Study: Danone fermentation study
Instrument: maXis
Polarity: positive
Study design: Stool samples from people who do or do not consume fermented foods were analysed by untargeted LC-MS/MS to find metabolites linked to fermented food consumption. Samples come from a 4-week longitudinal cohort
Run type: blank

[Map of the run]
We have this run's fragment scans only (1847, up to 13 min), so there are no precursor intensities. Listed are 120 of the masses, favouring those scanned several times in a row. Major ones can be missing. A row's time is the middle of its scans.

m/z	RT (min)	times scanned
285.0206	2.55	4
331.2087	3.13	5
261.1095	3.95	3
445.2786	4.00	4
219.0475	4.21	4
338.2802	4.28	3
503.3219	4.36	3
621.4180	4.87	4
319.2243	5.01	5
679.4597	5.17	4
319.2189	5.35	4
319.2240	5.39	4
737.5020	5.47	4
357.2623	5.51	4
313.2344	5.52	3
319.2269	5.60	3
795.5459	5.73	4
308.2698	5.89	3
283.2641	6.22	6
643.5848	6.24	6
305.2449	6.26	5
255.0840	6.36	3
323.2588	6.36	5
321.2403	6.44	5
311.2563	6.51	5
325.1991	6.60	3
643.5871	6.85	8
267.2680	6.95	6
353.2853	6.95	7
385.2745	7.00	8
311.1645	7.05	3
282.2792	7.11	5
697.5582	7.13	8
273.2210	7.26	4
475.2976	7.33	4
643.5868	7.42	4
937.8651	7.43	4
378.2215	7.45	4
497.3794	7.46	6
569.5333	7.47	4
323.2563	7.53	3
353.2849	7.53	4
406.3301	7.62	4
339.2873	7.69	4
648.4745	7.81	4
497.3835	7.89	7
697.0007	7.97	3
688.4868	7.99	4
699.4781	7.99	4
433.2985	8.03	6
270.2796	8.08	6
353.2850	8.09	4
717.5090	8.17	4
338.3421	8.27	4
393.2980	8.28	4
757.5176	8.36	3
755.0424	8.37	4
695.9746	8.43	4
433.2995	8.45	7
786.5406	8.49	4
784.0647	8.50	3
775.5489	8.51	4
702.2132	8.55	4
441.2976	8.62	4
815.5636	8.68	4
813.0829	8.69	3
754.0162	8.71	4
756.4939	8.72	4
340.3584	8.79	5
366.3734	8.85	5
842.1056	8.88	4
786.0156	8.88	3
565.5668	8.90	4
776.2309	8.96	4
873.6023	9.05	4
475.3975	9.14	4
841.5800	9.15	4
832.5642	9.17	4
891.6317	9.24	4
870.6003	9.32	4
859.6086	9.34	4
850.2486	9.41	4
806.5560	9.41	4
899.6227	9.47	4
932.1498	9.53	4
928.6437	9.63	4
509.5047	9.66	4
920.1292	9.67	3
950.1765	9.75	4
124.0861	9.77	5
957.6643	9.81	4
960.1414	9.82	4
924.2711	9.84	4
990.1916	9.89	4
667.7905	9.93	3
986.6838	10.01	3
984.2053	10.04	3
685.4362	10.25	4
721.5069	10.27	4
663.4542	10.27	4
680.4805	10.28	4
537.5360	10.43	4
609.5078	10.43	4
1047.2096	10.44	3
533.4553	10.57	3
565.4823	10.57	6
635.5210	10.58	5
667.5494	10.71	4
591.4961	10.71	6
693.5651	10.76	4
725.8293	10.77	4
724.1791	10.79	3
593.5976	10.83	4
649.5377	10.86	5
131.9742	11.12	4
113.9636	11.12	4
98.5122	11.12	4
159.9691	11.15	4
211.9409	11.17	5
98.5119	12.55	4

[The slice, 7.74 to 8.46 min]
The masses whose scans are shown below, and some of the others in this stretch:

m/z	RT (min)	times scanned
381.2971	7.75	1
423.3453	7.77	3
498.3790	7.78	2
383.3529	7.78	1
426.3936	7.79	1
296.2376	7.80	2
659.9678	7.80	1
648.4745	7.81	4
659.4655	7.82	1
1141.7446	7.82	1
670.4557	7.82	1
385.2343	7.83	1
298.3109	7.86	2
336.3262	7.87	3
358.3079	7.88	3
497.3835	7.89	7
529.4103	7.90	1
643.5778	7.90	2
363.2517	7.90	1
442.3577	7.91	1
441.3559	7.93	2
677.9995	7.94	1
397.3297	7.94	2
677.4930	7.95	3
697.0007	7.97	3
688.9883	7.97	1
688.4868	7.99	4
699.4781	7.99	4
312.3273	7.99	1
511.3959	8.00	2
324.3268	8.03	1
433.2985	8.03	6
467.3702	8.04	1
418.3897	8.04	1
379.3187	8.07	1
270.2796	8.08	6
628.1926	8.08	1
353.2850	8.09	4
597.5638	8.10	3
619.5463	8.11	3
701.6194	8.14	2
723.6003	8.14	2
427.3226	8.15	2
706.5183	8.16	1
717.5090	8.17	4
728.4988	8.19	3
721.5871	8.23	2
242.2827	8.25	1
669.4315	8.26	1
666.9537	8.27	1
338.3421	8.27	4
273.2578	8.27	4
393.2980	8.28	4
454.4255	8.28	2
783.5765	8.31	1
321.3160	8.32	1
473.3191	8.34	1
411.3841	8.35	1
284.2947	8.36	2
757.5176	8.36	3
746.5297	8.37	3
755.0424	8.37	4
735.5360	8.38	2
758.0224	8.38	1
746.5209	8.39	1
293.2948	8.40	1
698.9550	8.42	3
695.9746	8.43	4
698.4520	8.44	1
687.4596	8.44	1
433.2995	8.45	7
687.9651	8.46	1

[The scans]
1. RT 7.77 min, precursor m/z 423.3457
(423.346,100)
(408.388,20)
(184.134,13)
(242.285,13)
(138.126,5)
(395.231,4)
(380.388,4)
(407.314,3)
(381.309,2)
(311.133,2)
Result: No annotation.

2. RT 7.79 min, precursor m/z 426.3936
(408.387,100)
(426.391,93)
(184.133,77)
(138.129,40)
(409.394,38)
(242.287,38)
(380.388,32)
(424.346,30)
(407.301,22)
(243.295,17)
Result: Tentative composition C26H52NO3+.

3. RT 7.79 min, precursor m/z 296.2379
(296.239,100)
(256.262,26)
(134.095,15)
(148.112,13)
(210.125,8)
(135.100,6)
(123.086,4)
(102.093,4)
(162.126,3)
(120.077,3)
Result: By mass alone: 148.112 C10H14N+.

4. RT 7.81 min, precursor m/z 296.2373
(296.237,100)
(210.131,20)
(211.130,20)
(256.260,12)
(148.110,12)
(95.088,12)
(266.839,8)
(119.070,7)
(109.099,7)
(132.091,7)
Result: No annotation.

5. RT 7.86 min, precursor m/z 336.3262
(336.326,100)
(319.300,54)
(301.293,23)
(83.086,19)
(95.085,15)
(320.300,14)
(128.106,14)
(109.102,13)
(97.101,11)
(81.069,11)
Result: Tentatively the lipid FA 22:2 amide (C22H41NO, [M+H]+). Estimated probability 0.75.
Fragment ions:
- 336.326 = C22H42NO+ precursor
- 319.300 = C22H39O+ loss of NH3
- 128.106 = C7H14NO+
- 109.102 = C8H13+
- 97.101 = C7H13+
- 95.085 = C7H11+
- 83.086 = C6H11+
- 81.069 = C6H9+

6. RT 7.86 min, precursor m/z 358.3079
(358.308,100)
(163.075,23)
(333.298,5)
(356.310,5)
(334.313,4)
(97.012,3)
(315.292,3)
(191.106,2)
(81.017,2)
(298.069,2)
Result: Elutes with scan 5, and together they fit one molecule, C22H41NO, as [M+H]+ there and [M+Na]+ here. So this ion is probably C22H41NNaO+.

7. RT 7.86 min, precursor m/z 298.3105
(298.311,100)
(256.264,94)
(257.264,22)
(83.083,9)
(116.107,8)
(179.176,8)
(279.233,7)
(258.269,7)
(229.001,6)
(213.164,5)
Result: Likely formula C19H39NO ([M+H]+, ion C19H40NO+). A better scan would help confirm this. Estimated probability 0.80.
Fragment ions:
- 298.311 = C19H40NO+ precursor
- 256.264 = C16H34NO+ loss of C3H6
- 116.107 = C6H14NO+ loss of C13H26
Structure candidates for C19H39NO [M+H]+, most likely first:
- Palmitoylisopropylamide, CCCCCCCCCCCCCCCC(=O)NC(C)C (0.11)
- none of these (0.89)

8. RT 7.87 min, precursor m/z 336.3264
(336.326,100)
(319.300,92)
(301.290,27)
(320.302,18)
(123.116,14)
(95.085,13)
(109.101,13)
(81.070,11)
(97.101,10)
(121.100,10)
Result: Ion formula C22H42NO+; adduct and structure open. Estimated probability 0.98.
Fragment ions:
- 336.326 = C22H42NO+ precursor
- 319.300 = C22H39O+ loss of NH3
- 301.290 = C22H37+ loss of H2O + NH3
- 123.116 = C9H15+
- 121.100 = C9H13+
- 109.101 = C8H13+
- 97.101 = C7H13+
- 95.085 = C7H11+
- 81.070 = C6H9+

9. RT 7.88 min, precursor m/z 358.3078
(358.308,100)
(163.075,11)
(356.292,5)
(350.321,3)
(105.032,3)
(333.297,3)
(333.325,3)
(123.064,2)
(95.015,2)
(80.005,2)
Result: Comes out with scan 5, and the two masses fit one molecule, C22H41NO, as [M+H]+ there and [M+Na]+ here. So this ion is probably C22H41NNaO+.

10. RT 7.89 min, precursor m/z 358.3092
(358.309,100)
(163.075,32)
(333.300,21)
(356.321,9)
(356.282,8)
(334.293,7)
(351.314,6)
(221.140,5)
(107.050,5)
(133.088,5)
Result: Comes out with scan 5, and together they fit one molecule, C22H41NO, as [M+H]+ there and [M+Na]+ here. The ion is then C22H41NNaO+.

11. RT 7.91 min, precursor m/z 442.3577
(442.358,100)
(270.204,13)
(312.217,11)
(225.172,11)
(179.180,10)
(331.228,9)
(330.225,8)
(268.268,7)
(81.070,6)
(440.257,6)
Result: By mass alone: 81.070 C6H9+.

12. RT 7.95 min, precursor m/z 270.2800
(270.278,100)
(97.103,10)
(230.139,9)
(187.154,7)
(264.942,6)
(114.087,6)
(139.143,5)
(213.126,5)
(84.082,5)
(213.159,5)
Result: Tentative composition C17H36NO+. A better scan would help confirm this.

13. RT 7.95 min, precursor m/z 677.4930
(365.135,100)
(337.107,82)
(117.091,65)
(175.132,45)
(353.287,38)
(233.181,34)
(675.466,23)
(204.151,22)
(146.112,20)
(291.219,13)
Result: No confident match or formula.

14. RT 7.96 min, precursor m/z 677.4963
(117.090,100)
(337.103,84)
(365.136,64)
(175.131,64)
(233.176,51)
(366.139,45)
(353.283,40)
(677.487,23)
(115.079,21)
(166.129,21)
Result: Tentative composition C40H69O8+. A better scan would help confirm this.

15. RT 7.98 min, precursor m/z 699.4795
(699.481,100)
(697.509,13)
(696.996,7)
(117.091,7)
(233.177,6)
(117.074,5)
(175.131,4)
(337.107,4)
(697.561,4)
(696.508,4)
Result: Tentative composition C40H68NaO8+. Another ion of the same compound would help confirm this.

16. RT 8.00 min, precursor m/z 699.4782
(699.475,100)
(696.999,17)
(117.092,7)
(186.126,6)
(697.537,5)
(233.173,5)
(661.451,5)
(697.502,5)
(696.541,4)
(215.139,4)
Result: Tentative composition C40H68NaO8+. Another ion of the same compound would help confirm this.

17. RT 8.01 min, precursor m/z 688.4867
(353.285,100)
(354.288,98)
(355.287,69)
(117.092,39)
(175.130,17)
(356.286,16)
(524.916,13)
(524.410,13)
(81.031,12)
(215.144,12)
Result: By mass alone: 117.092 C6H13O2+.

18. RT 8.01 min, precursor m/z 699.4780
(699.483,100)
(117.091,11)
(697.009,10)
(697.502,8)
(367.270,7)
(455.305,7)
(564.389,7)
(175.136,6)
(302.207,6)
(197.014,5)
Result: Tentative composition C40H68NaO8+. Another ion of the same compound would help confirm this.

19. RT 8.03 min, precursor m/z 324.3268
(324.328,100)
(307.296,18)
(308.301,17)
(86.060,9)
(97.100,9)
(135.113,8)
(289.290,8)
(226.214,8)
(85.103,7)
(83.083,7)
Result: Losses from the precursor: H2O + NH3 to 289.290. By mass alone: 86.060 C4H8NO+.

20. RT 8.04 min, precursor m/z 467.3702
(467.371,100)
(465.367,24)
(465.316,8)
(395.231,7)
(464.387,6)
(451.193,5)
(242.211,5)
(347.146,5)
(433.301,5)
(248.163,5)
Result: Unknown.

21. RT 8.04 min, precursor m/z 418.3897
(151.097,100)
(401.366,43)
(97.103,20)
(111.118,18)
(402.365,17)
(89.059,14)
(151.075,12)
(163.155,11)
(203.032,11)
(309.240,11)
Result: By mass alone: 163.155 C6H19N4O+, 89.059 C4H9O2+.

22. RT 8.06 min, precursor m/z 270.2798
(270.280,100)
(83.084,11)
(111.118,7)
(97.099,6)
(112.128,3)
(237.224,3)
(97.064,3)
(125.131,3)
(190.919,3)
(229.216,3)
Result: Tentative composition C17H36NO+. A better scan would help confirm this.

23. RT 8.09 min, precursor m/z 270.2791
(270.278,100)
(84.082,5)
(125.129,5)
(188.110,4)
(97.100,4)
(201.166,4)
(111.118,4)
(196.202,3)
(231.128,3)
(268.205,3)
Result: Tentative composition C17H36NO+. A better scan would help confirm this.

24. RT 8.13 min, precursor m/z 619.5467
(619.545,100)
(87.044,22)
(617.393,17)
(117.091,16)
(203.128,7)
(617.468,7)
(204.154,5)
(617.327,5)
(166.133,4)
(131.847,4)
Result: By mass alone: 166.133 C9H16N3+, 117.091 C6H13O2+, 87.044 C4H7O2+.

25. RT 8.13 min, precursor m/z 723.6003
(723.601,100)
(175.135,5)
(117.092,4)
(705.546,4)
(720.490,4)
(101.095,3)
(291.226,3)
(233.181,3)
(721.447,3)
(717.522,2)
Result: Tentative composition C44H80N2NaO4+. Another ion of the same compound would help confirm this.

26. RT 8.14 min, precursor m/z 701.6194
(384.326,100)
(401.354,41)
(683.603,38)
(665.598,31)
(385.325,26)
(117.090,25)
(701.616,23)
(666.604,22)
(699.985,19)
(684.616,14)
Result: Likely formula C44H80N2O4 ([M+H]+, ion C44H81N2O4+). Estimated probability 0.75.
Fragment ions:
- 701.616 = C44H81N2O4+ precursor
- 684.616 = C44H80N2O3+•
- 666.604 = C44H78N2O2+•
- 665.598 = C44H77N2O2+ loss of 2 H2O
- 401.354 = C26H45N2O+
- 384.326 = C26H42NO+
- 117.090 = C6H13O2+
Structure candidates for C44H80N2O4 [M+H]+, most likely first:
- CCCCCCC(O)CCCCCCCCCCC(=O)NCc1cccc(CNC(=O)CCCCCCCCCCC(O)CCCCCC)c1 (0.20)
- 1-N,3-N-bis(12-hydroxyoctadecyl)benzene-1,3-dicarboxamide, CCCCCCC(O)CCCCCCCCCCCNC(=O)c1cccc(C(=O)NCCCCCCCCCCCC(O)CCCCCC)c1 (0.05)
- CCCCCCCCCCCCCCCC(O)CC(=O)NCc1cccc(CNC(=O)CC(O)CCCCCCCCCCCCCCC)c1 (0.04)
- none of these (0.71)

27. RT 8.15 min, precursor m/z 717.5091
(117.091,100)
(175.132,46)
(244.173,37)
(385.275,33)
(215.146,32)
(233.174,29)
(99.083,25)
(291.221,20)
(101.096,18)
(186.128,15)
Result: By mass alone: 117.091 C6H13O2+, 101.096 C6H13O+.

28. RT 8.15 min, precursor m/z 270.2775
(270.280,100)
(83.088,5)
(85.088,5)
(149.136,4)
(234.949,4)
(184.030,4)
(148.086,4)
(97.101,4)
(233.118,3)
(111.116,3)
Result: Tentative composition C17H36NO+. A better scan would help confirm this.

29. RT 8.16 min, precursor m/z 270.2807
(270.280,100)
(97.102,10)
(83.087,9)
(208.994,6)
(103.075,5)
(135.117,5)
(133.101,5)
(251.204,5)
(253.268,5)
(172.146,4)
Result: Ion formula C17H36NO+; adduct and structure open. A better scan would help confirm this.

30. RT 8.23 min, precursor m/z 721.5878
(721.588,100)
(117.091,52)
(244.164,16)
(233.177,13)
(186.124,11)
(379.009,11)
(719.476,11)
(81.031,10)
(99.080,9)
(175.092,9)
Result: By mass alone: 117.091 C6H13O2+.

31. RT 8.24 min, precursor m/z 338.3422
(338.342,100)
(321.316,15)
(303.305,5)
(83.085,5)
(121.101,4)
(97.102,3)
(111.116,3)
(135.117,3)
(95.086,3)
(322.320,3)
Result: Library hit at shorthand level: FA 22:1 amide | C22H43NO | [M+H]+. Belongs to fatty acid amide.
Fragment ions:
- 338.342 = C22H44NO+ precursor
- 321.316 = C22H41O+ loss of NH3
- 303.305 = C22H39+ loss of H2O + NH3
- 135.117 = C10H15+
- 121.101 = C9H13+
- 111.116 = C8H15+
- 97.102 = C7H13+
- 95.086 = C7H11+
- 83.085 = C6H11+

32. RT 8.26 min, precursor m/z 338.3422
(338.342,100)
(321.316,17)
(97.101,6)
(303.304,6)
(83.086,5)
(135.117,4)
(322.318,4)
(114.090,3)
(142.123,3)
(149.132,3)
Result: FA 22:1 amide, C22H43NO, [M+H]+ (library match).
Fragment ions:
- 338.342 = C22H44NO+ precursor
- 321.316 = C22H41O+ loss of NH3
- 303.304 = C22H39+ loss of H2O + NH3
- 149.132 = C11H17+
- 142.123 = C8H16NO+ loss of C14H28
- 135.117 = C10H15+
- 114.090 = C6H12NO+
- 97.101 = C7H13+
- 83.086 = C6H11+

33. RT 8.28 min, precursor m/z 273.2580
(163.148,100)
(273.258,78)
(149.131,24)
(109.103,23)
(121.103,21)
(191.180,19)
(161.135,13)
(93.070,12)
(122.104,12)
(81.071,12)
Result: Ion formula C20H33+; adduct and structure open. Estimated probability 0.99.
Fragment ions:
- 273.258 = C20H33+ precursor
- 191.180 = C14H23+ loss of C6H10
- 163.148 = C12H19+ loss of C8H14
- 149.131 = C11H17+ loss of C9H16
- 93.070 = C7H9+ loss of C13H24

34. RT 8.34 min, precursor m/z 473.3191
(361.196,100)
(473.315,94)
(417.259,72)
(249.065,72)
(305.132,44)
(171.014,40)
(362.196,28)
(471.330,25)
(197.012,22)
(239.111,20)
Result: Tentative composition C29H46O3P+. A better scan would help confirm this.

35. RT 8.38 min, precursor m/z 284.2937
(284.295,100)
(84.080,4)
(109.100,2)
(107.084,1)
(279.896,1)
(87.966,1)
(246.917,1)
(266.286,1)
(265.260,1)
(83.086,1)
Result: Tentative composition C18H38NO+.

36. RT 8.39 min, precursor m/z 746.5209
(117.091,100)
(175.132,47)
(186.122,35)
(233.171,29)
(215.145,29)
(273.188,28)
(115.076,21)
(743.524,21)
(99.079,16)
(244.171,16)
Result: By mass alone: 117.091 C6H13O2+, 115.076 C6H11O2+.

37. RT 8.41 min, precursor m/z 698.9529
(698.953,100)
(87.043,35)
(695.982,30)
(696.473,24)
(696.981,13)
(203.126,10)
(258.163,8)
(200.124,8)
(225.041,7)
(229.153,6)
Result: By mass alone: 87.043 C4H7O2+.

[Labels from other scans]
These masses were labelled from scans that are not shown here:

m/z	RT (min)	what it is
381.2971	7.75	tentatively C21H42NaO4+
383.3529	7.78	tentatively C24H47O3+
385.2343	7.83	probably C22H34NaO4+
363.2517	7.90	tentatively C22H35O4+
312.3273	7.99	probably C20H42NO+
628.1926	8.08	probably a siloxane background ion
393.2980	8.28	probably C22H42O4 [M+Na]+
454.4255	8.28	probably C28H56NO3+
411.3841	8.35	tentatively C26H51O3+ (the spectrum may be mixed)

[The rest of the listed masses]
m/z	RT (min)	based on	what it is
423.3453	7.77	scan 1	unknown
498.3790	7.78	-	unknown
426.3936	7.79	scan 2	tentatively C26H52NO3+
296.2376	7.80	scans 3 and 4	unknown
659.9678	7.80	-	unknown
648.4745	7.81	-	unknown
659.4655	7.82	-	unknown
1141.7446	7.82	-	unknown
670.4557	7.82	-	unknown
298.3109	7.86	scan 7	probably C19H39NO [M+H]+
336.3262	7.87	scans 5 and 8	tentatively FA 22:2 amide, C22H41NO [M+H]+, usually a lab contaminant
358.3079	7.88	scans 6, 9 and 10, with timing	probably [M+Na]+ of the molecule that gives 336.3262 (tentatively FA 22:2 amide), usually a lab contaminant
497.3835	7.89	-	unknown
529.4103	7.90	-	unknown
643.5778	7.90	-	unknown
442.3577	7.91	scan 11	unknown
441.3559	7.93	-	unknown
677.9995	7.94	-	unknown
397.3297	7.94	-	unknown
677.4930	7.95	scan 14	tentatively C40H69O8+
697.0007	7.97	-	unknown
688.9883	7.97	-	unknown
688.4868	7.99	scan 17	unknown
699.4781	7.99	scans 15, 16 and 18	tentatively C40H68NaO8+
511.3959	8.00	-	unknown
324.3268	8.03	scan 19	unknown
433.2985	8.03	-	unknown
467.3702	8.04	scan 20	unknown
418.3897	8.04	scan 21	unknown
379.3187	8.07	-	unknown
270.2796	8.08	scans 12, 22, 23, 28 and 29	tentatively C17H36NO+
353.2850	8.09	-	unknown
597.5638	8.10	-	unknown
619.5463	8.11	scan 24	unknown
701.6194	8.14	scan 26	probably C44H80N2O4 [M+H]+
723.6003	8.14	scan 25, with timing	probably [M+Na]+ of the molecule that gives 701.6194 (C44H80N2O4)
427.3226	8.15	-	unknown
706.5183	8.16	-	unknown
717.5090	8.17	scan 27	unknown
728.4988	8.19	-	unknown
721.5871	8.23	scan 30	unknown
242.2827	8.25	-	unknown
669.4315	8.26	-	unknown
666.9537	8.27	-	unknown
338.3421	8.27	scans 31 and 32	putatively FA 22:1 amide, C22H43NO [M+H]+, usually a lab contaminant
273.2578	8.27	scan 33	C20H33+
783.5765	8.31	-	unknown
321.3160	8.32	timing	probably [M+H-NH3]+ of the molecule that gives 338.3421 (putatively FA 22:1 amide), usually a lab contaminant
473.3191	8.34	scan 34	tentatively C29H46O3P+
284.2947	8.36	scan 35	tentatively C18H38NO+
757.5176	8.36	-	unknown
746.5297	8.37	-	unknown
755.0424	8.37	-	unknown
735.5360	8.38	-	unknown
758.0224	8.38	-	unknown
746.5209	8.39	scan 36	unknown
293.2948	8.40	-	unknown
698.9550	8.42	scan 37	unknown
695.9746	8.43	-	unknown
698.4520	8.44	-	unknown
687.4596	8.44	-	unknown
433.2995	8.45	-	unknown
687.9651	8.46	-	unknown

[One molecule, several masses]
- At 7.87 min, 2 masses probably come from one molecule, tentatively FA 22:2 amide (C22H41NO), usually a lab contaminant: 336.3262 [M+H]+ and 358.3079 [M+Na]+.
- At 8.14 min, 2 masses probably come from one molecule, C44H80N2O4: 701.6194 [M+H]+ and 723.6003 [M+Na]+.
- At 8.27 min, 2 masses probably come from one molecule, putatively FA 22:1 amide (C22H43NO), usually a lab contaminant: 338.3421 [M+H]+ and 321.3160 [M+H-NH3]+.